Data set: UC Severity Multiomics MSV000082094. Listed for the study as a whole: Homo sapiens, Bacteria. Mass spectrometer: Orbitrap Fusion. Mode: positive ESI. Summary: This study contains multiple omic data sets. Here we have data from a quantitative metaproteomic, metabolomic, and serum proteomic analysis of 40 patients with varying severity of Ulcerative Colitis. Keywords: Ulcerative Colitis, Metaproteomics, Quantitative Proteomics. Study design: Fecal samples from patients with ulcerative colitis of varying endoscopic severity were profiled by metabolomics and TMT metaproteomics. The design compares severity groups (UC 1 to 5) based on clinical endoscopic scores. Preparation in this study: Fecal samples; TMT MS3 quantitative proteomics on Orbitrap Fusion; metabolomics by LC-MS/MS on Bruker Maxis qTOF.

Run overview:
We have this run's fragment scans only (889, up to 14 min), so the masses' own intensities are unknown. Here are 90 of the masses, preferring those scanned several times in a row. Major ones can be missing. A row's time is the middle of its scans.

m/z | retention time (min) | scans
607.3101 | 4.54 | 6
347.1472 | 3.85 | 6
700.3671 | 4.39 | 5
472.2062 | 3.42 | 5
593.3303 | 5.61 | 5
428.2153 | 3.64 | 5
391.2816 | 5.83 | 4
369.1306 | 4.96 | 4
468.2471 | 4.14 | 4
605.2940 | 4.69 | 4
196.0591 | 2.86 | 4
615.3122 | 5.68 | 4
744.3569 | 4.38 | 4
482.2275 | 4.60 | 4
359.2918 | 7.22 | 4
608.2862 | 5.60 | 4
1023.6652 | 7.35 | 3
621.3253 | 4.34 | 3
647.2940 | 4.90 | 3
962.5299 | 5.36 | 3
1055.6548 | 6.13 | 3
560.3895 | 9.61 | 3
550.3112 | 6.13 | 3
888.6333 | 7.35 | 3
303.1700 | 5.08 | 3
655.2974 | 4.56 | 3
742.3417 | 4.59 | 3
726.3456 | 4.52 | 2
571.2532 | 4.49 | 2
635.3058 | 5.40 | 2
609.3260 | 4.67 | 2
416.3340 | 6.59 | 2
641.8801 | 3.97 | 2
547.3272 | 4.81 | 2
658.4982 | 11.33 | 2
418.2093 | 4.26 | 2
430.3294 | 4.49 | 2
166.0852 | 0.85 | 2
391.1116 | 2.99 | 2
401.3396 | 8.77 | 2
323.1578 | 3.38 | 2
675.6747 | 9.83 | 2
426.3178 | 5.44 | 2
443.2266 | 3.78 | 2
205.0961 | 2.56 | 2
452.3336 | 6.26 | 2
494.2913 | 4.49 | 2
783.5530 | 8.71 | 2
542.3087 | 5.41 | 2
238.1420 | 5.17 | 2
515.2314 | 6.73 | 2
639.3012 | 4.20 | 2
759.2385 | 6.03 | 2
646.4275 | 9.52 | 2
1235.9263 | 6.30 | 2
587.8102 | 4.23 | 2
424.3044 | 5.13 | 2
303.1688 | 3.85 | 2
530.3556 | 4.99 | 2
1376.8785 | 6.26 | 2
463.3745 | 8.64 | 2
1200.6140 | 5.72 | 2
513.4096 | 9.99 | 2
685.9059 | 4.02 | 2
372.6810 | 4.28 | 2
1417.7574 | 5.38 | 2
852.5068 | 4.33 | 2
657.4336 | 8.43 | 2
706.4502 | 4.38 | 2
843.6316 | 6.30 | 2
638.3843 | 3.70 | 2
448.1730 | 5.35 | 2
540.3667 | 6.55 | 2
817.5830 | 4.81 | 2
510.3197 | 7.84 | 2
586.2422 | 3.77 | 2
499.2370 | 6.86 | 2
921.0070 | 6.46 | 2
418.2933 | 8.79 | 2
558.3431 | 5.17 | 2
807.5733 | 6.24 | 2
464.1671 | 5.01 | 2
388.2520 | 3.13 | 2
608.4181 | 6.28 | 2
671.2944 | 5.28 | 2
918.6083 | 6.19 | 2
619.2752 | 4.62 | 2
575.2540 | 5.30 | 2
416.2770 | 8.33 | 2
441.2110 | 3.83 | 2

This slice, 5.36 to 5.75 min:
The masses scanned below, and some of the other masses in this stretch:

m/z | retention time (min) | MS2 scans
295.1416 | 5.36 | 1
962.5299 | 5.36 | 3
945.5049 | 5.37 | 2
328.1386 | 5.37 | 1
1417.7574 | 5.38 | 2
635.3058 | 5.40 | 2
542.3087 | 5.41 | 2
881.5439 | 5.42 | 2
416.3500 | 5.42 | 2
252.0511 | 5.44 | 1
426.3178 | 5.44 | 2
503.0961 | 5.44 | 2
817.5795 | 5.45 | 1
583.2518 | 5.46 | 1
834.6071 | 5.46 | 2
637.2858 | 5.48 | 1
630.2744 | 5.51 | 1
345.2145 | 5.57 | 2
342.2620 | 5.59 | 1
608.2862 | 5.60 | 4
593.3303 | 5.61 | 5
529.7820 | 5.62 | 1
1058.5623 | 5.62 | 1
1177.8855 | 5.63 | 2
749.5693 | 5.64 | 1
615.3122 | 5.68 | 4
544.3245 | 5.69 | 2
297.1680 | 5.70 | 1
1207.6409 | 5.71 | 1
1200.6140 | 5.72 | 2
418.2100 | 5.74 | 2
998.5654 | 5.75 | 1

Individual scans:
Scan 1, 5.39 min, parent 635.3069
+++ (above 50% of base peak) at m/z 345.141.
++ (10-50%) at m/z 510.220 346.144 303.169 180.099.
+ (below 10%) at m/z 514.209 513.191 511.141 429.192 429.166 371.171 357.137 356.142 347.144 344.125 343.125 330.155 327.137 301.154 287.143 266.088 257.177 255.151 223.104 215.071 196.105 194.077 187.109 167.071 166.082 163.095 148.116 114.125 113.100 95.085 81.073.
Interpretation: Ion C34H43N4O8+, likely [M+H]+ of C34H42N4O8; structure open. Estimated probability 0.79.
Annotated peaks:
  166.082 C4H12N3O4+
  223.104 C6H15N4O5+
  301.154 C17H21N2O3+
  303.169 C17H23N2O3+
  330.155 C15H24NO7+
  356.142 C15H22N3O7+
  357.137 C14H21N4O7+
  510.220 C27H32N3O7+

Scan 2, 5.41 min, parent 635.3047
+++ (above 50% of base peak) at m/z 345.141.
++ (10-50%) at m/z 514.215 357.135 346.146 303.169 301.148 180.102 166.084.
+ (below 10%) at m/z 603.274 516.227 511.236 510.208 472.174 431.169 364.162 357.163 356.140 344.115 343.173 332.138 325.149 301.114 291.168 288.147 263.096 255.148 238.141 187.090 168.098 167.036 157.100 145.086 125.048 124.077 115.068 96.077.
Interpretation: Ion C34H43N4O8+, likely [M+H]+ of C34H42N4O8; structure open. A better scan would help confirm this. Estimated probability 0.81.
Annotated peaks:
  168.098 C4H14N3O4+
  180.102 C10H14NO2+
  255.148 C16H19N2O+
  263.096 C8H15N4O6+
  301.114 C11H17N4O6+
  301.148 C12H21N4O5+
  303.169 C17H23N2O3+
  325.149 C14H21N4O5+
  356.140 C22H18N3O2+
  357.163 C16H25N2O7+
  510.208 C28H32NO8+
  514.215 C26H32N3O8+
  516.227 C33H30N3O3+

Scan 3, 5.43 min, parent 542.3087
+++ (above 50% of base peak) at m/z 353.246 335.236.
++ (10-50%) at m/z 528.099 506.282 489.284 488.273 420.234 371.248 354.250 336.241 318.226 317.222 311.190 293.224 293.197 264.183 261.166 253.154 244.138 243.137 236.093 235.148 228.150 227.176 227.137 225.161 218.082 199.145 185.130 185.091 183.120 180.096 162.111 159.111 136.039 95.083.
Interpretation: Tentative composition C31H44NO7+. Another ion of the same compound would help confirm this. Estimated probability 0.52.
Annotated peaks:
  136.039 C7H6NO2+
  162.111 C7H16NO3+
  185.130 C14H17+
  218.082 C12H12NO3+
  225.161 C17H21+
  235.148 C18H19+
  236.093 C12H14NO4+
  243.137 C16H19O2+
  293.197 C14H29O6+
  293.224 C22H29+
  335.236 C24H31O+
  353.246 C24H33O2+
  420.234 C23H34NO6+
  489.284 C28H41O7+ (C3H3N lost)

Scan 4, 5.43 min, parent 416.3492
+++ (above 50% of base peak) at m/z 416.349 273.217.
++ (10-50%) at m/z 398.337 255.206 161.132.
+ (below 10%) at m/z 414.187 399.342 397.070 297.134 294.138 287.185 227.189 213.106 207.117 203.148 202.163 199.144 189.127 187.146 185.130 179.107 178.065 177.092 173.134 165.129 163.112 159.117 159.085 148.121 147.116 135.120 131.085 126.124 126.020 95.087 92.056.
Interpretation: [M+H]+ of C27H45NO2; best candidate, uncertain: Tomatidine, CC1CCC2(NC1)OC1CC3C4CCC5CC(O)CCC5(C)C4CCC3(C)C1C2C.

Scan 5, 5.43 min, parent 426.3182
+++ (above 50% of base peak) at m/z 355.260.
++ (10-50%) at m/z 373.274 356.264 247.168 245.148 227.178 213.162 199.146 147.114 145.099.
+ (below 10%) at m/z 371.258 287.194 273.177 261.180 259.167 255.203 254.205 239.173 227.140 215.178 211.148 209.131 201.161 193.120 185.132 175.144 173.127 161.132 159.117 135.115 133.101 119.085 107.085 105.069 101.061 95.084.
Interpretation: cholic acid, CC(CCC(=O)O)C1CCC2C3C(O)CC4CC(O)CCC4(C)C3CC(O)C12C or a close isomer (C24H40O5, [M+NH4]+). Estimated probability 0.96. Class: Steroids and steroid derivatives.
Annotated peaks:
  101.061 C5H9O2+
  105.069 C8H9+
  107.085 C8H11+
  119.085 C9H11+
  133.101 C10H13+
  135.115 C10H15+
  159.117 C12H15+
  161.132 C12H17+
  185.132 C14H17+
  199.146 C15H19+
  209.131 C16H17+
  211.148 C16H19+
  213.162 C16H21+
  215.178 C16H23+
  227.140 C16H19O+
  227.178 C17H23+
  355.260 C24H35O2+
  373.274 C24H37O3+ (2 H2O + NH3 lost)
Ranked candidates for C24H40O5 [M+NH4]+:
  cholic acid, CC(CCC(=O)O)C1CCC2C3C(O)CC4CC(O)CCC4(C)C3CC(O)C12C: 25%
  Muricholic acid, CC(CCC(=O)O)C1CCC2C3C(O)C(O)C4CC(O)CCC4(C)C3CCC12C: 10%
  CC(CCC(=O)O)C1C(O)CC2C3C(O)CC4CCCCC4(C)C3CC(O)C21C: 7%
  CC(CCC(=O)O)C1CC(O)C2C3CCC4CC(O)CCC4(C)C3C(O)CC12C: 5%
  1,3,12-Trihydroxycholan-24-oic acid, CC(CCC(=O)O)C1CCC2C3CCC4CC(O)CC(O)C4(C)C3CC(O)C12C: 4%
  not listed: 49%

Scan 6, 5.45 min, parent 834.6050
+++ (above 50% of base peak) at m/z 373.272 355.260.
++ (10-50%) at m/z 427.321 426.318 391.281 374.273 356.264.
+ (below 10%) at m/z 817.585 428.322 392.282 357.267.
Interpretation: Elutes with scan 5, and together they fit one molecule, C24H40O5, as [M+NH4]+ there and [2M+NH4]+ here. So this ion is probably C48H84NO10+.
Annotated peaks:
  355.260 C24H35O2+
  373.272 C24H37O3+
  391.281 C24H39O4+
  817.585 C48H81O10+ (NH3 lost)

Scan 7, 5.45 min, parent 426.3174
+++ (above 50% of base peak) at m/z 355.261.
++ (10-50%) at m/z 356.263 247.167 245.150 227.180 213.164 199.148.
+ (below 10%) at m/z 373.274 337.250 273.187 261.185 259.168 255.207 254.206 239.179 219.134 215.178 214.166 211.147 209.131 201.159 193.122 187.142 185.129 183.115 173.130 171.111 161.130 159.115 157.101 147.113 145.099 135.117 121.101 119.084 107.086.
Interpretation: cholic acid, CC(CCC(=O)O)C1CCC2C3C(O)CC4CC(O)CCC4(C)C3CC(O)C12C or a close isomer (C24H40O5, [M+NH4]+). Estimated probability 0.96.
Annotated peaks:
  107.086 C8H11+
  119.084 C9H11+
  121.101 C9H13+
  135.117 C10H15+
  157.101 C12H13+
  183.115 C14H15+
  193.122 C12H17O2+
  199.148 C15H19+
  209.131 C16H17+
  211.147 C16H19+
  213.164 C16H21+
  215.178 C16H23+
  227.180 C17H23+
  337.250 C24H33O+
  355.261 C24H35O2+
  373.274 C24H37O3+ (2 H2O + NH3 lost)
Ranked candidates for C24H40O5 [M+NH4]+:
  cholic acid, CC(CCC(=O)O)C1CCC2C3C(O)CC4CC(O)CCC4(C)C3CC(O)C12C: 25%
  Muricholic acid, CC(CCC(=O)O)C1CCC2C3C(O)C(O)C4CC(O)CCC4(C)C3CCC12C: 10%
  CC(CCC(=O)O)C1C(O)CC2C3C(O)CC4CCCCC4(C)C3CC(O)C21C: 7%
  CC(CCC(=O)O)C1CC(O)C2C3CCC4CC(O)CCC4(C)C3C(O)CC12C: 5%
  1,3,12-Trihydroxycholan-24-oic acid, CC(CCC(=O)O)C1CCC2C3CCC4CC(O)CC(O)C4(C)C3CC(O)C12C: 4%
  not listed: 49%

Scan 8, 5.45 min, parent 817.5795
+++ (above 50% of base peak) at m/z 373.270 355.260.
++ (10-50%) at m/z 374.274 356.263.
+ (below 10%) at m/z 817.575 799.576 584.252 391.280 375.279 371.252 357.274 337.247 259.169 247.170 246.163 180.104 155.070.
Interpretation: Elutes with scan 5, and the two masses fit one molecule, C24H40O5, as [M+NH4]+ there and [2M+H]+ here. The ion is then C48H81O10+.
Annotated peaks:
  155.070 C8H11O3+
  355.260 C24H35O2+
  373.270 C24H37O3+
  817.575 C48H81O10+ (precursor)

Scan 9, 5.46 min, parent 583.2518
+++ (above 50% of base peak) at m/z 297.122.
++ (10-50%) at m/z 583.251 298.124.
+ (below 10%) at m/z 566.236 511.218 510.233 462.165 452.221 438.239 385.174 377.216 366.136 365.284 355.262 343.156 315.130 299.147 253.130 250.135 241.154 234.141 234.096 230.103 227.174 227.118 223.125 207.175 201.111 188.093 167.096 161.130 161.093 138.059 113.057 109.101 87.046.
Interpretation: Tentative composition C33H35N4O6+. Estimated probability 0.84.
Annotated peaks:
  109.101 C8H13+
  161.093 C6H13N2O3+
  161.130 C7H17N2O2+
  188.093 C8H14NO4+
  227.118 C14H15N2O+
  227.174 C12H23N2O2+
  253.130 C11H17N4O3+
  297.122 C17H17N2O3+
  315.130 C12H19N4O6+
  452.221 C30H30NO3+
  510.233 C31H32N3O4+ (C2H3NO2 lost)
  511.218 C31H31N2O5+ (C2H4N2O lost)
  583.251 C33H35N4O6+ (precursor)

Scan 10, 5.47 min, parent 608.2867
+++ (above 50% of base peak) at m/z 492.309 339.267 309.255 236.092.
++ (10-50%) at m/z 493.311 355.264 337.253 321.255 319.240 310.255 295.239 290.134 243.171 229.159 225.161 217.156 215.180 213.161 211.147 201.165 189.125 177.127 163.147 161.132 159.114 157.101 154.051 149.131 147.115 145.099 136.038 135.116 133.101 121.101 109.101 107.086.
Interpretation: Ion C31H46NO9S+, likely [M+H]+ of C31H45NO9S; structure open. Estimated probability 0.89.
Annotated peaks:
  107.086 C8H11+
  109.101 C8H13+
  121.101 C9H13+
  133.101 C10H13+
  135.116 C10H15+
  136.038 C7H6NO2+
  147.115 C11H15+
  149.131 C11H17+
  154.051 C7H8NO3+
  157.101 C12H13+
  161.132 C12H17+
  163.147 C12H19+
  177.127 C12H17O+
  189.125 C13H17O+
  211.147 C16H19+
  213.161 C16H21+
  225.161 C17H21+
  229.159 C16H21O+
  236.092 C12H14NO4+
  295.239 C22H31+
  309.255 C23H33+
  319.240 C24H31+
  321.255 C24H33+
  339.267 C24H35O+
  492.309 C28H46NO4S+
Ranked candidates for C31H45NO9S [M+H]+:
  CC(CCC(=O)Nc1ccc(O)c(C(=O)O)c1)C1CCC2C3CCC4CC(OS(=O)(=O)O)CCC4(C)C3CC(O)C12C (in silico): 21%
  not listed: 79%

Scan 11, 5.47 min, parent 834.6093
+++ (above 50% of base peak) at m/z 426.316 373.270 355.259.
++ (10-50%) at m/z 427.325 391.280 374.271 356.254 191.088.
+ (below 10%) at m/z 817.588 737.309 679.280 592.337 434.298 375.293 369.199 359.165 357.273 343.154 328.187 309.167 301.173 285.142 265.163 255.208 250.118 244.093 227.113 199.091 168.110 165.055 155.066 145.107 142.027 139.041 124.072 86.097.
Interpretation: Elutes with scan 5, and together they fit one molecule, C24H40O5, as [M+NH4]+ there and [2M+NH4]+ here. So this ion is probably C48H84NO10+.
Annotated peaks:
  86.097 C5H12N+
  165.055 C9H9O3+
  227.113 C8H19O7+
  255.208 C19H27+
  265.163 C12H25O6+
  309.167 C17H25O5+
  343.154 C20H23O5+
  373.270 C24H37O3+
  391.280 C24H39O4+
  817.588 C48H81O10+ (NH3 lost)

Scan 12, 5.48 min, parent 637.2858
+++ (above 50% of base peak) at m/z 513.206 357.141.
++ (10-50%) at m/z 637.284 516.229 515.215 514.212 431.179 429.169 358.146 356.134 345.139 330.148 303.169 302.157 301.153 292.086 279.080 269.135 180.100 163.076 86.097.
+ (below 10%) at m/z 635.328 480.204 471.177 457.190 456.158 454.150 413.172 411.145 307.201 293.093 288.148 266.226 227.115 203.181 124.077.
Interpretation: Small ions: 124.077 C7H10NO+, 86.097 C5H12N+. No formula scored well. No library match.

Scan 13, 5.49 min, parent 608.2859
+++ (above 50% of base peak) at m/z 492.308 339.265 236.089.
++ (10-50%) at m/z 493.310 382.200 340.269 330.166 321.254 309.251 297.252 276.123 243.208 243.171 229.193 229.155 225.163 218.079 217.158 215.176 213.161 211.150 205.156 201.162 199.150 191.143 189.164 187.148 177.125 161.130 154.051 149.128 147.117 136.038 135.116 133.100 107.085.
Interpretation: Ion C31H46NO9S+, likely [M+H]+ of C31H45NO9S; structure open. Estimated probability 0.91.
Annotated peaks:
  107.085 C8H11+
  133.100 C10H13+
  135.116 C10H15+
  136.038 C7H6NO2+
  147.117 C11H15+
  154.051 C7H8NO3+
  177.125 C12H17O+
  187.148 C14H19+
  189.164 C14H21+
  191.143 C13H19O+
  199.150 C12H23S+
  201.162 C15H21+
  211.150 C13H23S+
  213.161 C16H21+
  217.158 C15H21O+
  218.079 C12H12NO3+
  225.163 C17H21+
  229.193 C17H25+
  236.089 C12H14NO4+
  243.208 C18H27+
  276.123 C15H18NO4+
  321.254 C24H33+
  339.265 C24H35O+
Ranked candidates for C31H45NO9S [M+H]+:
  CC(CCC(=O)Nc1ccc(O)c(C(=O)O)c1)C1CCC2C3CCC4CC(OS(=O)(=O)O)CCC4(C)C3CC(O)C12C (in silico): 21%
  not listed: 79%

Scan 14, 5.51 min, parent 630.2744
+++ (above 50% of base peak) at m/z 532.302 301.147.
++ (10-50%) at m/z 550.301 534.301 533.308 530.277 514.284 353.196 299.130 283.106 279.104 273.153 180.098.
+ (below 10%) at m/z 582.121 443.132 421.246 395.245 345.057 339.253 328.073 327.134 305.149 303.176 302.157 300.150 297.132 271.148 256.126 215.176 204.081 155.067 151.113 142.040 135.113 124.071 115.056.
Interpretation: Mass differences fit H3PO4 to 532.302. Small ions: 151.113 C10H15O+. No formula scored well. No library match.

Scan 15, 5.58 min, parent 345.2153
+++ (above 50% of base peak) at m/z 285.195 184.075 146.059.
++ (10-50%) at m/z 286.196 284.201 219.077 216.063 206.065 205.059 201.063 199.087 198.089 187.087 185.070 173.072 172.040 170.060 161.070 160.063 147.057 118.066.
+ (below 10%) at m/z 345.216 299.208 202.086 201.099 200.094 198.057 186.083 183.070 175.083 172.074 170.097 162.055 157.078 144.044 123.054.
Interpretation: Mass differences fit C2H4O2 to 285.195. Candidate ion formulas, none certain: C20H29N2O3+ 0.90. Top candidate: [M+H]+ of C20H28N2O3. If C20H29N2O3+: assigned ions: 299.208 C19H27N2O+, 285.195 C18H25N2O+, 284.201 C19H26NO+, 219.077 C11H11N2O3+, 216.063 C12H10NO3+, 205.059 C10H9N2O3+, 202.086 C12H12NO2+, 199.087 C12H11N2O+, 198.089 C13H12NO+, 187.087 C11H11N2O+, 185.070 C11H9N2O+, 184.075 C12H10NO+, 173.072 C10H9N2O+, 172.074 C11H10NO+, 172.040 C10H6NO2+, 170.097 C12H12N+, 170.060 C11H8NO+, 162.055 C9H8NO2+, 161.070 C9H9N2O+, 146.059 C9H8NO+, 144.044 C9H6NO+, 123.054 C6H7N2O+, 118.066 C8H8N+. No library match.

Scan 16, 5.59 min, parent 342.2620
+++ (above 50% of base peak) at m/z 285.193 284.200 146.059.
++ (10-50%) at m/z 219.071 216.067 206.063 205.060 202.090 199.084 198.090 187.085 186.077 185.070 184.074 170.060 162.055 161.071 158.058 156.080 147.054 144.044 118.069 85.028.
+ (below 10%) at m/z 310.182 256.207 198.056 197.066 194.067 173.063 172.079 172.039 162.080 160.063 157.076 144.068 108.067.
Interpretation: Candidate ion formulas, none certain: C19H36NO4+ 0.75. If C19H36NO4+: fragment formulas: 256.207 C18H26N+, 186.077 C8H12NO4+, 156.080 C11H10N+, 146.059 C9H8NO+, 108.067 C3H10NO3+, 85.028 C4H5O2+. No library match.

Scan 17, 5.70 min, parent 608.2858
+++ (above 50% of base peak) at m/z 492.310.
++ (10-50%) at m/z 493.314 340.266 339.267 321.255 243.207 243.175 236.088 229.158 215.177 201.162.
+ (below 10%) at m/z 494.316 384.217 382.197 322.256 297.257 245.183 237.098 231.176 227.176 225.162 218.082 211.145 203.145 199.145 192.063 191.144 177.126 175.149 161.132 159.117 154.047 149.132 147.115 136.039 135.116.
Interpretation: Ion C31H46NO9S+, likely [M+H]+ of C31H45NO9S; structure open. Estimated probability 0.92.
Annotated peaks:
  135.116 C10H15+
  136.039 C7H6NO2+
  147.115 C11H15+
  149.132 C11H17+
  159.117 C12H15+
  161.132 C12H17+
  177.126 C12H17O+
  191.144 C13H19O+
  201.162 C15H21+
  203.145 C11H23OS+
  215.177 C16H23+
  225.162 C17H21+
  229.158 C16H21O+
  237.098 C9H17O7+
  243.175 C17H23O+
  297.257 C22H33+
  321.255 C24H33+
  339.267 C24H35O+
  340.266 C20H38NOS+
  492.310 C28H46NO4S+
Ranked candidates for C31H45NO9S [M+H]+:
  CC(CCC(=O)Nc1ccc(O)c(C(=O)O)c1)C1CCC2C3CCC4CC(OS(=O)(=O)O)CCC4(C)C3CC(O)C12C (in silico): 21%
  not listed: 79%

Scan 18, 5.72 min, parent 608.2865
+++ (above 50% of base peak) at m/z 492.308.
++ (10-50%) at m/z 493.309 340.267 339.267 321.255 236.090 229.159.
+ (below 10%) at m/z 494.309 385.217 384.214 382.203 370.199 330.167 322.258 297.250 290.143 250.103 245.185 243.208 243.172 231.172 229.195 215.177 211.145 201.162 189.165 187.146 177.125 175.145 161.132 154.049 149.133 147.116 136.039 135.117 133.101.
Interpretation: Ion C31H46NO9S+, likely [M+H]+ of C31H45NO9S; structure open. Estimated probability 0.92.
Annotated peaks:
  133.101 C10H13+
  135.117 C10H15+
  136.039 C7H6NO2+
  147.116 C11H15+
  149.133 C11H17+
  154.049 C7H8NO3+
  161.132 C12H17+
  177.125 C12H17O+
  187.146 C14H19+
  189.165 C11H25S+
  201.162 C15H21+
  215.177 C16H23+
  229.195 C17H25+
  231.172 C16H23O+
  236.090 C12H14NO4+
  243.172 C17H23O+
  243.208 C18H27+
  290.143 C13H24NO4S+
  321.255 C24H33+
  339.267 C24H35O+
  340.267 C20H38NOS+
  370.199 C22H28NO4+
  384.214 C23H30NO4+
  385.217 C24H33O2S+
  494.309 C27H44NO7+
Ranked candidates for C31H45NO9S [M+H]+:
  CC(CCC(=O)Nc1ccc(O)c(C(=O)O)c1)C1CCC2C3CCC4CC(OS(=O)(=O)O)CCC4(C)C3CC(O)C12C (in silico): 21%
  not listed: 79%

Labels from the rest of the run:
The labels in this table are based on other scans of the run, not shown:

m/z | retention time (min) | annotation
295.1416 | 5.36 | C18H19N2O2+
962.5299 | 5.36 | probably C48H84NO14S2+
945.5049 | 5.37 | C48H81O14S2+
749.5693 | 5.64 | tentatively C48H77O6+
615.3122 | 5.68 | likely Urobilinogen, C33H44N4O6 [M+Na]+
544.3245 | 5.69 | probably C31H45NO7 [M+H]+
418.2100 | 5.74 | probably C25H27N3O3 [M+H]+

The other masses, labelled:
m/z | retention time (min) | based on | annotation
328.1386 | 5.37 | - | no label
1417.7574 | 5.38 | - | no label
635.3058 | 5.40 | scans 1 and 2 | probably C34H42N4O8 [M+H]+
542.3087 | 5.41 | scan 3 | tentatively C31H44NO7+
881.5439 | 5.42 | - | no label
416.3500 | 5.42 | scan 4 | tentatively Tomatidine, C27H45NO2 [M+H]+
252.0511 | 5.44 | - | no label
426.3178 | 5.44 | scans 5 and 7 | cholic acid or an isomer, C24H40O5 [M+NH4]+
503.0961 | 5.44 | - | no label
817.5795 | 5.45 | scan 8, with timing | probably [2M+H]+ of the molecule that gives 426.3178 (cholic acid or an isomer)
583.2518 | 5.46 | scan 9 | tentatively C33H35N4O6+
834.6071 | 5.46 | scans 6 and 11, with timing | probably [2M+NH4]+ of the molecule that gives 426.3178 (cholic acid or an isomer)
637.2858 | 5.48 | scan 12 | no label
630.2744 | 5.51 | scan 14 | no label
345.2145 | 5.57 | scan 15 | no label
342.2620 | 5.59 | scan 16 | no label
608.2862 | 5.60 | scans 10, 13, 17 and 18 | probably C31H45NO9S [M+H]+
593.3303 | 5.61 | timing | probably [M+H]+ of the molecule that gives 615.3122 (likely Urobilinogen)
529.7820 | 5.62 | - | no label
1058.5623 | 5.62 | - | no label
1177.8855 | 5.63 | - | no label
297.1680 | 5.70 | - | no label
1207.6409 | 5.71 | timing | probably [2M+Na]+ of the molecule that gives 615.3122 (likely Urobilinogen)
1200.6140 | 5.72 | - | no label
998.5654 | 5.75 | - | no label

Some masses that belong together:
- At 5.44 min, 3 masses probably come from one molecule, cholic acid or an isomer (C24H40O5): 426.3178 [M+NH4]+, 817.5795 [2M+H]+ and 834.6071 [2M+NH4]+.
- At 5.68 min, 3 masses probably come from one molecule, likely Urobilinogen (C33H44N4O6): 615.3122 [M+Na]+, 593.3303 [M+H]+ and 1207.6409 [2M+Na]+.